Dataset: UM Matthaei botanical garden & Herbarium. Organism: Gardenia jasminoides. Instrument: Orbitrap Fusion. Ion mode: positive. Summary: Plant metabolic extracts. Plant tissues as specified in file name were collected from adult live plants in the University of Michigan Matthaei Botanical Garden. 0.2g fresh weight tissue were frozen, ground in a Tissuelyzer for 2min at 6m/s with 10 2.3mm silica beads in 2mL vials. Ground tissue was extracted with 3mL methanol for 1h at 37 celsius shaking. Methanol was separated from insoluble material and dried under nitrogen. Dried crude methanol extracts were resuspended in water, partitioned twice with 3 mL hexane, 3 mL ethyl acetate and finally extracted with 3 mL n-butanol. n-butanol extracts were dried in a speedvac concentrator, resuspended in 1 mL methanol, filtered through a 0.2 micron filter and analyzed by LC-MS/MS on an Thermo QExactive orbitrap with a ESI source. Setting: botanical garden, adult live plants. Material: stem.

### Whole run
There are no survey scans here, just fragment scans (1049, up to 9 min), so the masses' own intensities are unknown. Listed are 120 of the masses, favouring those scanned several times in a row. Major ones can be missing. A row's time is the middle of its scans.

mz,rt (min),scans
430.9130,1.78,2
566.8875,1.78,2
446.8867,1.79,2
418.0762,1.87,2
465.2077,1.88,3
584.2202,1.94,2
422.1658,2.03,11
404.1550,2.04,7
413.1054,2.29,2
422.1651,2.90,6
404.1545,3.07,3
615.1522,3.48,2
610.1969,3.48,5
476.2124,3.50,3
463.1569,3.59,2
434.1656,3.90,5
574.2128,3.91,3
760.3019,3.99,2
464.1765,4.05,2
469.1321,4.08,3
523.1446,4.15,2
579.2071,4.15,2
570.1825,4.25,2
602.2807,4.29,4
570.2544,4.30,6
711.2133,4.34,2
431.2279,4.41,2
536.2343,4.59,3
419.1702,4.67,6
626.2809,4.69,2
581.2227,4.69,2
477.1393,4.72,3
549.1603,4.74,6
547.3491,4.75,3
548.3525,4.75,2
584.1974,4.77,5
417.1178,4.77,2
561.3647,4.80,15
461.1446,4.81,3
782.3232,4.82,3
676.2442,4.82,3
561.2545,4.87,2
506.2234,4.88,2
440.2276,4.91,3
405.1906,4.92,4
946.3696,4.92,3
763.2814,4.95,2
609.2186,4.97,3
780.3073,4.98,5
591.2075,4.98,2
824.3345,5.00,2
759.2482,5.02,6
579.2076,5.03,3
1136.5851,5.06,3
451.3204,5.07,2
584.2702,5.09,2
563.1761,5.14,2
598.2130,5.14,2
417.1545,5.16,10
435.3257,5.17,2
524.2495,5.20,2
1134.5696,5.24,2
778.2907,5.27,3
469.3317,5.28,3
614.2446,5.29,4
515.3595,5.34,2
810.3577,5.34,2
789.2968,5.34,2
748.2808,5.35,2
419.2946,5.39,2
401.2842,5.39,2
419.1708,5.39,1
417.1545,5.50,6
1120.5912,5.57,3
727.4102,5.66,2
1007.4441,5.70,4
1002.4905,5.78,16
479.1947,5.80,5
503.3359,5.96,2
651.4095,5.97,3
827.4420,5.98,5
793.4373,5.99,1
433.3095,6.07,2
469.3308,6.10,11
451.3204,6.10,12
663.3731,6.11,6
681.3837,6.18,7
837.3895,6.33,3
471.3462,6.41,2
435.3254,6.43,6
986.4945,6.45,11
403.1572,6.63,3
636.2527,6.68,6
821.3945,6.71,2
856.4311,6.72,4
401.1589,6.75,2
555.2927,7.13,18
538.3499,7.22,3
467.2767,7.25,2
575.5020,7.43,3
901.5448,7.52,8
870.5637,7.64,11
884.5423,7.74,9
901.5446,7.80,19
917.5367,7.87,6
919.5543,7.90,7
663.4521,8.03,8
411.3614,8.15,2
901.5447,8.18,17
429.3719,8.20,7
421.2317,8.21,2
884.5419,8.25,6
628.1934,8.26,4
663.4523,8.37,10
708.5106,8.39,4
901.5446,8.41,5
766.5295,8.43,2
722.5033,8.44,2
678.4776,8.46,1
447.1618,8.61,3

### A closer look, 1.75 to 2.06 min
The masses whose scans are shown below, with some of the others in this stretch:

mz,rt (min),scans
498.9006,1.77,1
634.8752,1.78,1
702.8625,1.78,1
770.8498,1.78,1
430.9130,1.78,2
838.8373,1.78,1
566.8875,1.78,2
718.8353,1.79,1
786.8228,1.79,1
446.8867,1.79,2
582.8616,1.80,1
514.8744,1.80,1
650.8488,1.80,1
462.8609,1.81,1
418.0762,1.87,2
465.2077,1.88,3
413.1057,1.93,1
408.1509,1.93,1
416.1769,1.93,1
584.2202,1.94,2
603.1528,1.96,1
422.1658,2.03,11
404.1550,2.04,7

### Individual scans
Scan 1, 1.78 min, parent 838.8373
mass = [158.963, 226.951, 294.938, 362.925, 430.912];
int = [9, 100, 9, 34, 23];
Likely salt cluster ion. Estimated probability 0.89.

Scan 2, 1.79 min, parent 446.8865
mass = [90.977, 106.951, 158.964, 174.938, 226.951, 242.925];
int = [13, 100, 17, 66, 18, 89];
Likely inorganic or metal-containing ion. Estimated probability 0.80.

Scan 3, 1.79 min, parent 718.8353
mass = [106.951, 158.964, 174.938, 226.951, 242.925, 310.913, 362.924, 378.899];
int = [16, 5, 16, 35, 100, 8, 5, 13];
Likely salt cluster ion: C10H10O20Na10K+. Estimated probability 0.83.

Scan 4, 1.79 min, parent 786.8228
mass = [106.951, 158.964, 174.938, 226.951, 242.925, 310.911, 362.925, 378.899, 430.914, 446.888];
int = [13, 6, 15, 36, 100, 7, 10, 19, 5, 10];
Likely salt cluster ion: C11H7O18F6Na9K+. Estimated probability 0.91.

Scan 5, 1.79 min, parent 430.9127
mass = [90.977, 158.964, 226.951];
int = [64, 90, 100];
Likely salt cluster ion. Estimated probability 0.80.

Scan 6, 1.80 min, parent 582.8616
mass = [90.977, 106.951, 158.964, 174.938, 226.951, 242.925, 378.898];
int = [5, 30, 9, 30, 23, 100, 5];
Likely inorganic or metal-containing ion. Estimated probability 0.80.

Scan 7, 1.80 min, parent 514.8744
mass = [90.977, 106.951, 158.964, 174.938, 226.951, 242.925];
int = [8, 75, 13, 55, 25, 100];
Likely inorganic or metal-containing ion. Estimated probability 0.80.

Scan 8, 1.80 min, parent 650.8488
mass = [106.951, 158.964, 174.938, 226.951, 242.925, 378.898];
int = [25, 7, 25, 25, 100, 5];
Likely inorganic or metal-containing ion. Estimated probability 0.80.

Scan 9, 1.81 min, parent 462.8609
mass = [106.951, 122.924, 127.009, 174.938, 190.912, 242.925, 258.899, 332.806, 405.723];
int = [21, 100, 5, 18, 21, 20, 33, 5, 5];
Likely inorganic or metal-containing ion. Estimated probability 0.80.

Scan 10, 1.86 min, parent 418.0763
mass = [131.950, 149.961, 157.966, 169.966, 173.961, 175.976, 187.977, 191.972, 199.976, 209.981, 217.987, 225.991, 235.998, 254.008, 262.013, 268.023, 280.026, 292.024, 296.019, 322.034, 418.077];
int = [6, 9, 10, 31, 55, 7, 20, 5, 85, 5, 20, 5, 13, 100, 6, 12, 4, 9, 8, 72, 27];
Likely iron adduct ion: FeC12H26O12+. Estimated probability 0.80.

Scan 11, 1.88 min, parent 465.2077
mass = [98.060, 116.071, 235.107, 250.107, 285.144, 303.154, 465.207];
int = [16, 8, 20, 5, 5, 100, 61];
Tentatively COC1=C(NC(CCC(N)=O)COC2OC(CO)C(O)C(O)C2O)CC(O)(CO)CC1=O or a related isomer (C19H32N2O11, [M+H]+). Estimated probability 0.51.
Structure candidates for C19H32N2O11 [M+H]+, most likely first: COC1=C(NC(CCC(N)=O)COC2OC(CO)C(O)C(O)C2O)CC(O)(CO)CC1=O (0.38) | COC1=C(NC(CCC(N)=O)COC2C(CO)OC(O)C(O)C2O)CC(O)(CO)CC1=O (0.18) | COC1=C(NC(CO)CCC(N)=O)CC(CO)(OC2C(CO)OC(O)C(O)C2O)CC1=O (0.03) | none of these (0.41)
Peak formulas, by exact mass: 465.207: C19H33N2O11+ (precursor) | 303.154: C13H23N2O6+ (C6H10O5 lost) | 285.144: C13H21N2O5+ (C6H12O6 lost) | 250.107: C13H16NO4+ | 235.107: C12H15N2O3+ | 116.071: C5H10NO2+ | 98.060: C5H8NO+

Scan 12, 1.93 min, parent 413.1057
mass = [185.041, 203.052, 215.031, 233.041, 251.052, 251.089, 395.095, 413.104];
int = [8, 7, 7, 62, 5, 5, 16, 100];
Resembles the [M+Na]+ spectrum of Geniposidic acid (O=C(O)C1=COC(OC2OC(CO)C(O)C(O)C2O)C2C(CO)=CCC12, m/z 397.1105); the precursor differs by +O. Formula C16H22O11, [M+Na]+. Suggests an extra oxygen (hydroxylated or oxidized form). The link is tentative.
Peak formulas, by exact mass: 413.104: C16H22NaO11+ (precursor) | 395.095: C16H20NaO10+ (H2O lost) | 251.052: C10H12NaO6+ (C6H10O5 lost) | 233.041: C10H10NaO5+ (C6H12O6 lost) | 215.031: C10H8NaO4+ (C6H14O7 lost) | 203.052: C6H12NaO6+ | 185.041: C6H10NaO5+

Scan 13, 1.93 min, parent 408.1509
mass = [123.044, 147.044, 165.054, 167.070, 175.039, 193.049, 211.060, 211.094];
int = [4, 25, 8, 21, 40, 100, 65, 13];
Comes out with scan 12, and the two masses fit one molecule, C16H22O11, as [M+Na]+ there and [M+NH4]+ here. So this ion is probably C16H26NO11+.
Peak formulas, by exact mass: 211.060: C10H11O5+ (C6H15NO6 lost) | 193.049: C10H9O4+ | 175.039: C10H7O3+ | 167.070: C9H11O3+ | 165.054: C9H9O3+ | 147.044: C9H7O2+ | 123.044: C7H7O2+

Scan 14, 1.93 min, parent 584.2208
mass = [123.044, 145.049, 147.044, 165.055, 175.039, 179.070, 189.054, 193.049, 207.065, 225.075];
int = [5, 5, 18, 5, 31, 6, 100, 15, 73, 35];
Ion C23H38NO16+, likely [M+NH4]+ of C23H34O16; structure open. Estimated probability 0.98. Class: Prenol lipids.
Peak formulas, by exact mass: 225.075: C11H13O5+ | 207.065: C11H11O4+ | 193.049: C10H9O4+ | 189.054: C11H9O3+ | 179.070: C10H11O3+ | 175.039: C10H7O3+ | 165.055: C9H9O3+ | 147.044: C9H7O2+ | 145.049: C6H9O4+ | 123.044: C7H7O2+

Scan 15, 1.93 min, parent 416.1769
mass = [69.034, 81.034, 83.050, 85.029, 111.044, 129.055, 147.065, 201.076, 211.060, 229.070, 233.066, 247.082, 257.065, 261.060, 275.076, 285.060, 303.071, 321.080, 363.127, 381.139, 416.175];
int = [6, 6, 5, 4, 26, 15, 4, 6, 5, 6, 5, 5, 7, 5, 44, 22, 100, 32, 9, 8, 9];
Fragments with one fitting formula: 129.055 C6H9O3+, 111.044 C6H7O2+, 83.050 C5H7O+, 81.034 C5H5O+, 69.034 C4H5O+.

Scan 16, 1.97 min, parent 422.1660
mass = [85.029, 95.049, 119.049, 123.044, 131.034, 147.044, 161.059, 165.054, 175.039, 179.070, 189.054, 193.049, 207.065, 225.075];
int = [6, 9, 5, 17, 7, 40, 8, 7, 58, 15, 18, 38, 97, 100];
Neutral formula C17H24O11 ([M+NH4]+); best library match gardenoside, SMILES COC(=O)C1=COC(OC2OC(CO)C(O)C(O)C2O)C2C1C=CC2(O)CO. Ambiguous: Feretoside (COC(=O)C1=COC(OC2OC(CO)C(O)C(O)C2O)C2C(CO)=CC(O)C12) fits too. Compound class: Lipids and lipid-like molecules > Prenol lipids.
Peak formulas, by exact mass: 225.075: C11H13O5+ (C6H15NO6 lost) | 207.065: C11H11O4+ | 193.049: C10H9O4+ | 189.054: C11H9O3+ | 179.070: C10H11O3+ | 175.039: C10H7O3+ | 165.054: C9H9O3+ | 161.059: C10H9O2+ | 147.044: C9H7O2+ | 131.034: C5H7O4+ | 123.044: C7H7O2+ | 95.049: C6H7O+ | 85.029: C4H5O2+

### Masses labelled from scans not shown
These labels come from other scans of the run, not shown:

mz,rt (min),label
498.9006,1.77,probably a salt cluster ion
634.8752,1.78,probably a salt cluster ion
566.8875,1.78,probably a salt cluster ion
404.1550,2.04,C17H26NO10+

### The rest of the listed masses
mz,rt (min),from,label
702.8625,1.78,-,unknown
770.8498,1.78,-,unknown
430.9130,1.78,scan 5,probably a salt cluster ion
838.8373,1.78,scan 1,probably a salt cluster ion
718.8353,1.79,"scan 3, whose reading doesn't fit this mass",unknown
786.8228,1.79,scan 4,probably a salt cluster ion
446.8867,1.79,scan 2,probably an inorganic or metal-containing ion
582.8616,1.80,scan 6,probably an inorganic or metal-containing ion
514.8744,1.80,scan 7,probably an inorganic or metal-containing ion
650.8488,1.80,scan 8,probably an inorganic or metal-containing ion
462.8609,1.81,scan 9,probably an inorganic or metal-containing ion
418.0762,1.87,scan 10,probably an iron adduct ion
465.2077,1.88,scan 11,"tentatively COC1=C(NC(CCC(N)=O)COC2OC(CO)C(O)C(O)C2O)CC(O)(CO)CC1=O or an isomer, C19H32N2O11 [M+H]+"
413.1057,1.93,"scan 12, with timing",probably [M+Na]+ of the molecule that gives 408.1509 (C16H22O11)
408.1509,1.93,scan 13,probably C16H22O11 [M+NH4]+
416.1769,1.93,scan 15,unknown
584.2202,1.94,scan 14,probably C23H34O16 [M+NH4]+
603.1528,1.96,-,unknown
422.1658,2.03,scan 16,"putatively gardenoside or an isomer, C17H24O11 [M+NH4]+"

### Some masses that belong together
- At 1.93 min, 2 masses probably come from one molecule, C16H22O11: 408.1509 [M+NH4]+ and 413.1057 [M+Na]+.